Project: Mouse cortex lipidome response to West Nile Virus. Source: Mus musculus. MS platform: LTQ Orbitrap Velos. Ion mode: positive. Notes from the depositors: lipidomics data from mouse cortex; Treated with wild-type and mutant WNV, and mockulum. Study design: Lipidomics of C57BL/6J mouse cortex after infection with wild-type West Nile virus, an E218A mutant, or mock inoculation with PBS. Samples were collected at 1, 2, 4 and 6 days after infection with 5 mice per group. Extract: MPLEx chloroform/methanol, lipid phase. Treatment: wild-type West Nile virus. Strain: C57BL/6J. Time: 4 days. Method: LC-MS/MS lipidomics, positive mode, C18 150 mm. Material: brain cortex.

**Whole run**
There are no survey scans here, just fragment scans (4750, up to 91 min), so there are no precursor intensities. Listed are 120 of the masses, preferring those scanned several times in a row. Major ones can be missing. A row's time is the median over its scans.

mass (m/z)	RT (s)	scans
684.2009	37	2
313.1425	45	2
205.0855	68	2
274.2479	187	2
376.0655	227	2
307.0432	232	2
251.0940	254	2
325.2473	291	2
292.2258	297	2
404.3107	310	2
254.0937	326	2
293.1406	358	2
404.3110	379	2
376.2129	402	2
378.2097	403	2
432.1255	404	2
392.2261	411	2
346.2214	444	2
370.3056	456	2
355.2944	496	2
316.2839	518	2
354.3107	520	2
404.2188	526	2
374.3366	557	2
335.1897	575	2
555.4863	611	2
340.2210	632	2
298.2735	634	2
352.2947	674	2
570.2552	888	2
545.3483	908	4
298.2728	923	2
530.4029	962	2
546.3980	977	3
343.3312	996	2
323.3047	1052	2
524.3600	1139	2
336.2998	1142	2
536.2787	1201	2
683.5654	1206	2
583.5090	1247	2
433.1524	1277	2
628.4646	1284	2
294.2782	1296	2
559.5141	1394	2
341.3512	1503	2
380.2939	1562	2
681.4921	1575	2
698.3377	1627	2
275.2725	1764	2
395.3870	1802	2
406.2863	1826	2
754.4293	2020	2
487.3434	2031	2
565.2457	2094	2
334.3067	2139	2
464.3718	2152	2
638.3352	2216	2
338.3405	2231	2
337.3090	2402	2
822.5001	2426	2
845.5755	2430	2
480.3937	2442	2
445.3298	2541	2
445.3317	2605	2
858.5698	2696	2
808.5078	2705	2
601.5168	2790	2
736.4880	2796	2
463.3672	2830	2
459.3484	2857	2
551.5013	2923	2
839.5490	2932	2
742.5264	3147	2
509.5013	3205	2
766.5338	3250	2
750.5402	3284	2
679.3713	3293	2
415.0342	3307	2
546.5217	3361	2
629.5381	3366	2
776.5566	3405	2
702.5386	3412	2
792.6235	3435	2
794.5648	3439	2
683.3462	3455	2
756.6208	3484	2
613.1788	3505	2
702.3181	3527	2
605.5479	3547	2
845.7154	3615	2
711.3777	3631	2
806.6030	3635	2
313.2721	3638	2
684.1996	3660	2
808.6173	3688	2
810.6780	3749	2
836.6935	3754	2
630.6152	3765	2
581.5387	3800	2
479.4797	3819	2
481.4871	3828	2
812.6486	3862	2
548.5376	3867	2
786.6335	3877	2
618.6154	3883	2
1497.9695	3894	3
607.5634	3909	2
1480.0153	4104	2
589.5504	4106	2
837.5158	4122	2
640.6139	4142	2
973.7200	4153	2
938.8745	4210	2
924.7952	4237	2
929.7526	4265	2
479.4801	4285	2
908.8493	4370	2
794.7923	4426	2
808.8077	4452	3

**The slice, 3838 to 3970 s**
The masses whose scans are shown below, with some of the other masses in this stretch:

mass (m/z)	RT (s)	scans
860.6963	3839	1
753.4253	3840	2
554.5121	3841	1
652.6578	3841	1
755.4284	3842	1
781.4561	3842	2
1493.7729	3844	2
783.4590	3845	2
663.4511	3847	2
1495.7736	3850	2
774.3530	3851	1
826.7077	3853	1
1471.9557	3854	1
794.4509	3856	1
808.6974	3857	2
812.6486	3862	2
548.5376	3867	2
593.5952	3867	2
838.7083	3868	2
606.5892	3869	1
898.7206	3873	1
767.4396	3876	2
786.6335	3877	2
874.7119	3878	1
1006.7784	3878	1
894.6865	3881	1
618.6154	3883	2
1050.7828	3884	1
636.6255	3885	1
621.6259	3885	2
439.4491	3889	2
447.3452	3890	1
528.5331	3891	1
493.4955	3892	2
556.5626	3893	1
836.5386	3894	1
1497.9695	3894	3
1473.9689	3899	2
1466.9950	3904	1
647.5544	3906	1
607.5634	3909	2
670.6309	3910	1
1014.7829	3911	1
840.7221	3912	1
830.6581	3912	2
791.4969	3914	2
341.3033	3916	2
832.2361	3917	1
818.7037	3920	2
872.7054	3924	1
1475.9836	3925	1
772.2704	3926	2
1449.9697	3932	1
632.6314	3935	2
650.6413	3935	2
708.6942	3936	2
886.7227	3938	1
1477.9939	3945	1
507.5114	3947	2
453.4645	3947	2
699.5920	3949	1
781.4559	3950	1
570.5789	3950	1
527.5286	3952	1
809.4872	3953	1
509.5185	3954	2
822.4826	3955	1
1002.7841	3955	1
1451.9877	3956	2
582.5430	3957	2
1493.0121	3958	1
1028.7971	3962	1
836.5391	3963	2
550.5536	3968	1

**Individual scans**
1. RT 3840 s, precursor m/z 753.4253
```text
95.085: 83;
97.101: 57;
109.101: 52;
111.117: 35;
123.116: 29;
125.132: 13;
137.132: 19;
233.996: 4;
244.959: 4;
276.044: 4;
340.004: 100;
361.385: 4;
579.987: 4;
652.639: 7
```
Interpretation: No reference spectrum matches. Formula: undetermined. Fragments with one fitting formula: 137.132 C10H17+, 125.132 C9H17+, 123.116 C9H15+, 111.117 C8H15+, 109.101 C8H13+, 97.101 C7H13+, 95.085 C7H11+.

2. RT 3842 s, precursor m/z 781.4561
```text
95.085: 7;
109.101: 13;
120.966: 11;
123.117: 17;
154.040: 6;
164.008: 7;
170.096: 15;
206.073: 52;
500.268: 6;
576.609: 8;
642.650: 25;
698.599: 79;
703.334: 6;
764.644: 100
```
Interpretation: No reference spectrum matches. Formula: undetermined. Fragments with one fitting formula: 170.096 C12H12N+, 123.117 C9H15+, 109.101 C8H13+, 95.085 C7H11+.

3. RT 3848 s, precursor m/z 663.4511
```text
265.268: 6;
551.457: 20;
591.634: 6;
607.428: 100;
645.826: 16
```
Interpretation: [M+H]+ of C42H63O4P, probably Tris(2,4-di-tert-butylphenyl)phosphate, CC(C)(C)c1ccc(OP(=O)(Oc2ccc(C(C)(C)C)cc2C(C)(C)C)Oc2ccc(C(C)(C)C)cc2C(C)(C)C)c(C(C)(C)C)c1. Class: Organic phosphoric acids and derivatives. A better scan would help confirm this.
Ranked candidates for C42H63O4P [M+H]+: Tris(2,4-di-tert-butylphenyl)phosphate, CC(C)(C)c1ccc(OP(=O)(Oc2ccc(C(C)(C)C)cc2C(C)(C)C)Oc2ccc(C(C)(C)C)cc2C(C)(C)C)c(C(C)(C)C)c1 80%; tris(3,5-ditert-butylphenyl) phosphate, CC(C)(C)c1cc(OP(=O)(Oc2cc(C(C)(C)C)cc(C(C)(C)C)c2)Oc2cc(C(C)(C)C)cc(C(C)(C)C)c2)cc(C(C)(C)C)c1 3%; other 17%
Fragment ions: 607.428 = C39H60O3P+ (C3H4O lost)

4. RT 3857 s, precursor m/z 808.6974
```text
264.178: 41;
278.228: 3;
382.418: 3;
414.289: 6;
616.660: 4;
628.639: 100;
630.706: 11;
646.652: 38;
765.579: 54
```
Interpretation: Composition C49H94NO7+; not identified further. A better scan would help confirm this.

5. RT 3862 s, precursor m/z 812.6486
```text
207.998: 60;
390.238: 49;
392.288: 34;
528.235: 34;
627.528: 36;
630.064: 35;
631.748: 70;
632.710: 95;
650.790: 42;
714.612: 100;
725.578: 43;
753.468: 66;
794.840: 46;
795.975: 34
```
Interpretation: Composition C47H91NO7P+; not identified further. A better scan would help confirm this.

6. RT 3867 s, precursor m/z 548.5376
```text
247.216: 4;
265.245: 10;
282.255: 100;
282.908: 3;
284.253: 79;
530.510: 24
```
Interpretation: Ion formula probably C36H70NO2+. A better scan would help confirm this.

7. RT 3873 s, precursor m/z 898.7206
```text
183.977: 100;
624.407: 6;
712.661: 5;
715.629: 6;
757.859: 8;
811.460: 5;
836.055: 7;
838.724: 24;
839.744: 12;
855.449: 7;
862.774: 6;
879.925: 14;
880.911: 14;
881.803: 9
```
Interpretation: Ion formula probably C52H101NO8P+. A better scan would help confirm this.
Fragment ions: 712.661 = C47H86NO3+

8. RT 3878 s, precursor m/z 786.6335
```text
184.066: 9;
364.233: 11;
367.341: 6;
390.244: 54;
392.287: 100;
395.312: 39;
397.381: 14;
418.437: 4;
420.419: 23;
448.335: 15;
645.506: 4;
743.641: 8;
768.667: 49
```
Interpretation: Ion formula probably C45H89NO7P+.

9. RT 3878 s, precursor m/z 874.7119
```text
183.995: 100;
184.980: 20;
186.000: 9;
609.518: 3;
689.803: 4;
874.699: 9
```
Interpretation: Tentatively the lipid PC 42:1 (C50H98NO8P, [M+H]+). The selected precursor is its M+2 isotope peak.

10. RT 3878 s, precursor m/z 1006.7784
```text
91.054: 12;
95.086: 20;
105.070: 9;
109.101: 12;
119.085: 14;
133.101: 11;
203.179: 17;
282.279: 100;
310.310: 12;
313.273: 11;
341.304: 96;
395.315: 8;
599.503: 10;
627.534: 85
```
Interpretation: Ion formula probably C59H109NO9P+.
Ranked candidates for C59H108NO9P [M+H]+: CCCCCC=CCC=CCC=CCC=CCCCC(=O)OC(COC(=O)CCCCCCCCCCCCCCCCC)COP(=O)(O)OCCNC(=O)CCCCCCCCCCCCCCC 25%; CCCCCC=CCC=CCC=CCC=CCCCC(=O)OCC(COP(=O)(O)OCCNC(=O)CCCCCCCCCCCCCCC)OC(=O)CCCCCCCCCCCCCCCCC 20%; other 55%
Fragment ions: 627.534 = C41H71O4+; 599.503 = C39H67O4+; 395.315 = C24H43O4+; 341.304 = C21H41O3+; 313.273 = C19H37O3+; 310.310 = C20H40NO+; 282.279 = C18H36NO+; 203.179 = C15H23+; 133.101 = C10H13+; 119.085 = C9H11+; 109.101 = C8H13+; 105.070 = C8H9+; 95.086 = C7H11+; 91.054 = C7H7+

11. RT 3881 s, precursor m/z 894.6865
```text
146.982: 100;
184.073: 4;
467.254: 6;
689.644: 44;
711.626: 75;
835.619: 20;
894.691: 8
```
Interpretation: Likely the lipid PC 42:1 (C50H98NO8P, [M+Na]+). This ion alone may not settle the call.
Fragment ions: 894.691 = C50H98NNaO8P+ precursor; 835.619 = C47H89NaO8P+ (C3H9N lost); 146.982 = C2H5NaO4P+

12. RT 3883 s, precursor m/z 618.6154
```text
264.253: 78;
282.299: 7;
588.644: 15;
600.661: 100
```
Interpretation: Composition C41H80NO2+; not identified further. A better scan would help confirm this. Much of the strong signal is not assigned to this ion.

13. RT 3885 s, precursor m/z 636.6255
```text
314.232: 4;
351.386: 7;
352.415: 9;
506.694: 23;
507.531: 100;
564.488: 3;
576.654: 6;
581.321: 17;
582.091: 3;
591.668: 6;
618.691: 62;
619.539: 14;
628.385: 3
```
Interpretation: Ion formula probably C41H82NO3+. A better scan would help confirm this. Much of the strong signal is not assigned to this ion.

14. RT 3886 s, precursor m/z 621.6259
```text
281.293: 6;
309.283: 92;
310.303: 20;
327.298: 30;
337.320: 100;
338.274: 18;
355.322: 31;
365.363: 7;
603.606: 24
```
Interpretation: Composition C40H81N2O2+; not identified further. A better scan would help confirm this.

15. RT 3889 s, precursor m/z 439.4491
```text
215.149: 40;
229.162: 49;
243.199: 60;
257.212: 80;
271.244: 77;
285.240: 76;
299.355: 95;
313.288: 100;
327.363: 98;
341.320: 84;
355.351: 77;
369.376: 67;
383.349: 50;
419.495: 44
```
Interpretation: Ion formula probably C29H59O2+. Much of the strong signal is not assigned to this ion.

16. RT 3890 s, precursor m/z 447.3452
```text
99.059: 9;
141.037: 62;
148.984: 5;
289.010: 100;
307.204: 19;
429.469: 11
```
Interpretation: Ion formula probably C28H47O4+. A better scan would help confirm this. Much of the strong signal is not assigned to this ion.

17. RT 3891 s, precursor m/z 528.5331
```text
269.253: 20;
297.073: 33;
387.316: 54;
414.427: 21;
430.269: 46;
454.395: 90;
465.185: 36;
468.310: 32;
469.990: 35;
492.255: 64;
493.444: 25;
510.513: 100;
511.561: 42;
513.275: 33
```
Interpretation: Ion formula probably C33H70NO3+. A better scan would help confirm this.

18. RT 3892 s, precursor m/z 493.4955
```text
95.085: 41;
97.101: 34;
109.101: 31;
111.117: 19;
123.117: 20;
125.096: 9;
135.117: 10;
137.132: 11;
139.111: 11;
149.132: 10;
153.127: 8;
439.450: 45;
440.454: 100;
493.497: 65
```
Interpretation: Ion formula probably C33H65O2+. This ion alone may not settle the call.
Fragment ions: 493.497 = C33H65O2+ precursor; 439.450 = C29H59O2+ (C4H6 lost); 153.127 = C10H17O+; 149.132 = C11H17+; 139.111 = C9H15O+; 137.132 = C10H17+; 135.117 = C10H15+; 125.096 = C8H13O+; 123.117 = C9H15+; 111.117 = C8H15+; 109.101 = C8H13+; 97.101 = C7H13+; 95.085 = C7H11+

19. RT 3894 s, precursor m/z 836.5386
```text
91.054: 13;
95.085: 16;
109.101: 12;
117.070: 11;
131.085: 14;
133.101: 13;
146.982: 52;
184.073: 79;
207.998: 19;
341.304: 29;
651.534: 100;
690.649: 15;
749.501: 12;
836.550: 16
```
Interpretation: Ion C46H79NO10P+, likely [M+H]+ of C46H78NO10P; structure open. Class: Glycerophospholipids.
Fragment ions: 836.550 = C46H79NO10P+ precursor; 341.304 = C21H41O3+; 184.073 = C5H15NO4P+; 133.101 = C10H13+; 131.085 = C10H11+; 117.070 = C9H9+; 109.101 = C8H13+; 95.085 = C7H11+; 91.054 = C7H7+

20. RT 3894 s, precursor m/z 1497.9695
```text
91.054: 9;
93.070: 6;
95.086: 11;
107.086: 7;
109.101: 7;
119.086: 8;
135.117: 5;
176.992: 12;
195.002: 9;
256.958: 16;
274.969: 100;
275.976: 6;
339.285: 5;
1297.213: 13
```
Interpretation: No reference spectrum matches. Formula: undetermined. Fragments with one fitting formula: 135.117 C10H15+, 119.086 C9H11+, 109.101 C8H13+, 107.086 C8H11+, 95.086 C7H11+, 93.070 C7H9+, 91.054 C7H7+.

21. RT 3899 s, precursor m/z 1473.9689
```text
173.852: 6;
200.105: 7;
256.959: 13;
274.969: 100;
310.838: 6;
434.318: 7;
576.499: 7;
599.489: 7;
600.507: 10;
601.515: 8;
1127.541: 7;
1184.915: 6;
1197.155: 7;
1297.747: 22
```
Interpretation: Tentatively the lipid CL 72:7 (C81H144O17P2, [M+Na]+).
Fragment ions: 274.969 = C3H10NaO9P2+; 256.959 = C3H8NaO8P2+

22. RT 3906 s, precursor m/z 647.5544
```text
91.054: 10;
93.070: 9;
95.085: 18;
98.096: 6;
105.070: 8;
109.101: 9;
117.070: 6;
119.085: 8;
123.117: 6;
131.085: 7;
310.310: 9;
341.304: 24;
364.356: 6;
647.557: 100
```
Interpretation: Composition C39H76NaO5+; not identified further.
Fragment ions: 647.557 = C39H76NaO5+ precursor; 341.304 = C21H41O3+; 131.085 = C10H11+; 123.117 = C9H15+; 119.085 = C9H11+; 117.070 = C9H9+; 109.101 = C8H13+; 105.070 = C8H9+; 95.085 = C7H11+; 93.070 = C7H9+; 91.054 = C7H7+

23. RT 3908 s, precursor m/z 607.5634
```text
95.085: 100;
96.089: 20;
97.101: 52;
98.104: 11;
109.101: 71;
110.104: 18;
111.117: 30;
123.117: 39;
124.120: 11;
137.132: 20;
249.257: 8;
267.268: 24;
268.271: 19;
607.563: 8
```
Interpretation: Composition C39H75O4+; not identified further. Class: Glycerolipids.
Fragment ions: 607.563 = C39H75O4+ precursor; 267.268 = C18H35O+; 249.257 = C18H33+; 137.132 = C10H17+; 123.117 = C9H15+; 111.117 = C8H15+; 109.101 = C8H13+; 97.101 = C7H13+; 95.085 = C7H11+

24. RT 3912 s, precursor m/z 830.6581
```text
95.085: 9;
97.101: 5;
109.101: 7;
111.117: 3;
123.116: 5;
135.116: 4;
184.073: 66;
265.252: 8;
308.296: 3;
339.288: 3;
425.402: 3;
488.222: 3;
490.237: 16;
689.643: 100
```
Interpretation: Composition C47H93NO8P+; not identified further. Class: Glycerophospholipids.
Fragment ions: 689.643 = C45H85O4+ (C2H8NO4P lost); 265.252 = C18H33O+; 184.073 = C5H15NO4P+; 123.116 = C9H15+; 109.101 = C8H13+; 97.101 = C7H13+; 95.085 = C7H11+

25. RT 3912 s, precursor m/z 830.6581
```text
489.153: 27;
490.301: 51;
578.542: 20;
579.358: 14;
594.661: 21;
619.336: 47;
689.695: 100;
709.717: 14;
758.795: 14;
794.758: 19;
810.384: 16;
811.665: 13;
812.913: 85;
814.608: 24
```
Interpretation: Tentatively the lipid PE 42:1 (C47H92NO8P, [M+H]+).

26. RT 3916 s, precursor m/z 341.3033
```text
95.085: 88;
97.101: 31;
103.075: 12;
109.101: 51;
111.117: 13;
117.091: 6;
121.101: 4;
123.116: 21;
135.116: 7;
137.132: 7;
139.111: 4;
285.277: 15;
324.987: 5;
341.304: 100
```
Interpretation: Likely the lipid MG 18:0 (C21H42O4, [M+H-H2O]+).
Fragment ions: 341.304 = C21H41O3+ precursor; 285.277 = C18H37O2+ (C3H4O lost); 139.111 = C9H15O+; 137.132 = C10H17+; 135.116 = C10H15+; 123.116 = C9H15+; 121.101 = C9H13+; 117.091 = C6H13O2+; 111.117 = C8H15+; 109.101 = C8H13+; 103.075 = C5H11O2+; 97.101 = C7H13+; 95.085 = C7H11+

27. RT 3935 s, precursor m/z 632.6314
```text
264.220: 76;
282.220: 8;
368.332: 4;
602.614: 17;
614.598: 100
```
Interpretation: Likely the lipid Cer 42:1;O2 (C42H83NO3, [M+H-H2O]+). A better scan would help confirm this.
Fragment ions: 614.598 = C42H78O2+•

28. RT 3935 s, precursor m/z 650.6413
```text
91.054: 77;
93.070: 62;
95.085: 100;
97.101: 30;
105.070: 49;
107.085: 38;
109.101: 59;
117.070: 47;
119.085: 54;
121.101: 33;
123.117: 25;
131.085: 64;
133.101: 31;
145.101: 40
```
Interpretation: Ion formula probably C42H84NO3+. This ion alone may not settle the call.
Fragment ions: 145.101 = C11H13+; 133.101 = C10H13+; 131.085 = C10H11+; 123.117 = C9H15+; 121.101 = C9H13+; 119.085 = C9H11+; 117.070 = C9H9+; 109.101 = C8H13+; 107.085 = C8H11+; 105.070 = C8H9+; 97.101 = C7H13+; 95.085 = C7H11+; 93.070 = C7H9+; 91.054 = C7H7+

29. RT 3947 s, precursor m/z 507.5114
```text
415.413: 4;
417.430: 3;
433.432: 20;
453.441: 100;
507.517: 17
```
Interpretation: Ion formula probably C34H67O2+. A better scan would help confirm this. Much of the strong signal is not assigned to this ion.

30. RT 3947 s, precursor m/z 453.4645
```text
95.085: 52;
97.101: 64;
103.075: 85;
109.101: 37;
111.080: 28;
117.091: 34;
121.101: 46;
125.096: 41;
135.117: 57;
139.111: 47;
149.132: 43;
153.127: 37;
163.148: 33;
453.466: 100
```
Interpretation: Tentatively methyl nonacosanoate, CCCCCCCCCCCCCCCCCCCCCCCCCCCCC(=O)OC or a related isomer (C30H60O2, [M+H]+). Class: Fatty Acyls.
Ranked candidates for C30H60O2 [M+H]+: methyl nonacosanoate, CCCCCCCCCCCCCCCCCCCCCCCCCCCCC(=O)OC 37%; ethyl octacosanoate, CCCCCCCCCCCCCCCCCCCCCCCCCCCC(=O)OCC 6%; Octyl docosanoate, CCCCCCCCCCCCCCCCCCCCCC(=O)OCCCCCCCC 4%; other 53%
Fragment ions: 453.466 = C30H61O2+ precursor; 163.148 = C12H19+; 153.127 = C10H17O+; 149.132 = C11H17+; 139.111 = C9H15O+; 135.117 = C10H15+; 125.096 = C8H13O+; 121.101 = C9H13+; 117.091 = C6H13O2+; 111.080 = C7H11O+; 109.101 = C8H13+; 103.075 = C5H11O2+; 97.101 = C7H13+; 95.085 = C7H11+

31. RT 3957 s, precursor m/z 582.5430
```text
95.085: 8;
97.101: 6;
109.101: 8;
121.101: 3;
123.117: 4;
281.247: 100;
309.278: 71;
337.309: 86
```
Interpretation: Ion C36H72NO4+, likely [M+NH4]+ of C36H68O4; structure open.
Fragment ions: 337.309 = C22H41O2+; 309.278 = C20H37O2+; 281.247 = C18H33O2+; 123.117 = C9H15+; 109.101 = C8H13+; 97.101 = C7H13+; 95.085 = C7H11+

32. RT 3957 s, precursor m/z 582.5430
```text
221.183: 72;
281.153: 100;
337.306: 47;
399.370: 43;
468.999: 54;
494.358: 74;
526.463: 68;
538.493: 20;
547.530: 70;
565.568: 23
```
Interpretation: Ion formula probably C36H72NO4+.

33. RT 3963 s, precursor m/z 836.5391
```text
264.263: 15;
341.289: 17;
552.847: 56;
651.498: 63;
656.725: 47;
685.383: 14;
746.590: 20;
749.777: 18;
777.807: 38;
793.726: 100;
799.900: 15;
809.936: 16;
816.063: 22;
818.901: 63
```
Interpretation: Composition C46H79NO10P+; not identified further. A better scan would help confirm this.

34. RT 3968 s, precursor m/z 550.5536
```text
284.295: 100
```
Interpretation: Composition C36H72NO2+; not identified further.
Fragment ions: 284.295 = C18H38NO+

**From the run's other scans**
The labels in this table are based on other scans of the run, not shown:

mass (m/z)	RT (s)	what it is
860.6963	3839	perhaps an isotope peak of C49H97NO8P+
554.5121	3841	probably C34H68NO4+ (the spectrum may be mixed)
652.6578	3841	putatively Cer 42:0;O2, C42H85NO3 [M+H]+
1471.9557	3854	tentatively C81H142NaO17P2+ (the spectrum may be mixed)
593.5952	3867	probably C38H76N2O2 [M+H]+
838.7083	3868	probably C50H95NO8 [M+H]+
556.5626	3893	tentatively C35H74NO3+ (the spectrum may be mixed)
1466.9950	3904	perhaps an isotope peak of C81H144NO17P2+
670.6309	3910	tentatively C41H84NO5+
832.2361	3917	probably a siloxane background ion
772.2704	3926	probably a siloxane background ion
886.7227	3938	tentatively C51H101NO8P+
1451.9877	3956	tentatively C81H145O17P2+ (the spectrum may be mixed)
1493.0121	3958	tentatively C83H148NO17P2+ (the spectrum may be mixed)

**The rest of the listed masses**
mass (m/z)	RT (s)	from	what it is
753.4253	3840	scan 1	unknown
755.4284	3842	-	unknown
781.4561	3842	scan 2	unknown
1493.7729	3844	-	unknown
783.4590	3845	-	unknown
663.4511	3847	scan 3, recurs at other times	likely Tris(2,4-di-tert-butylphenyl)phosphate, C42H63O4P [M+H]+, usually a lab contaminant (perhaps background, or a peak's tail)
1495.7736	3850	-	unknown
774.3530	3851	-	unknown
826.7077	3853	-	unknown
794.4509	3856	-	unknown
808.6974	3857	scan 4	probably C49H94NO7+
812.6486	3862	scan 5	probably C47H91NO7P+
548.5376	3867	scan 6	tentatively C36H70NO2+
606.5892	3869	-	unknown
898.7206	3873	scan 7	tentatively C52H101NO8P+
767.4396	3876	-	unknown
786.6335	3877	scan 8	tentatively C45H89NO7P+
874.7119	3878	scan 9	perhaps an isotope peak of C50H99NO8P+
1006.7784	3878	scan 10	tentatively C59H109NO9P+
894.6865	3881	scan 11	likely PC 42:1, C50H98NO8P [M+Na]+
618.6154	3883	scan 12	probably C41H80NO2+ (the spectrum may be mixed)
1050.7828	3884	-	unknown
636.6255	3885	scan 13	tentatively C41H82NO3+ (the spectrum may be mixed)
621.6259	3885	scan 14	probably C40H81N2O2+
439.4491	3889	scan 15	tentatively C29H59O2+ (the spectrum may be mixed)
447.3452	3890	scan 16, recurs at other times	tentatively C28H47O4+ (the spectrum may be mixed) (perhaps background, or a peak's tail)
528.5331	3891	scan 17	tentatively C33H70NO3+
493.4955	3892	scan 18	tentatively C33H65O2+
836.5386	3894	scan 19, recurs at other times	probably C46H78NO10P [M+H]+ (perhaps background, or a peak's tail)
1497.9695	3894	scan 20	unknown
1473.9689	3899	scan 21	tentatively CL 72:7, C81H144O17P2 [M+Na]+
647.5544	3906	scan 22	C39H76NaO5+
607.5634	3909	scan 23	C39H75O4+
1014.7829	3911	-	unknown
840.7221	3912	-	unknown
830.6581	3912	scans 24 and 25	tentatively PE 42:1, C47H92NO8P [M+H]+
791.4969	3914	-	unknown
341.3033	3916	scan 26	likely MG 18:0, C21H42O4 [M+H-H2O]+
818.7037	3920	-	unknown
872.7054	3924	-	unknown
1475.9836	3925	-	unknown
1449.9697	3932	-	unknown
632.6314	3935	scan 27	likely Cer 42:1;O2, C42H83NO3 [M+H-H2O]+
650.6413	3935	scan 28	tentatively C42H84NO3+
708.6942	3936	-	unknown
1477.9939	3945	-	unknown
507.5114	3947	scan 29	tentatively C34H67O2+ (the spectrum may be mixed)
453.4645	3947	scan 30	tentatively methyl nonacosanoate or an isomer, C30H60O2 [M+H]+
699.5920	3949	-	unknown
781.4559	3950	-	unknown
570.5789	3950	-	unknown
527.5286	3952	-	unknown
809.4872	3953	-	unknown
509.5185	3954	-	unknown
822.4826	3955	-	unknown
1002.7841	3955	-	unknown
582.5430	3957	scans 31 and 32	probably C36H68O4 [M+NH4]+
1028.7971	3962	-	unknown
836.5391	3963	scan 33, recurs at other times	probably C46H79NO10P+ (perhaps background, or a peak's tail)
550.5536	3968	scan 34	C36H72NO2+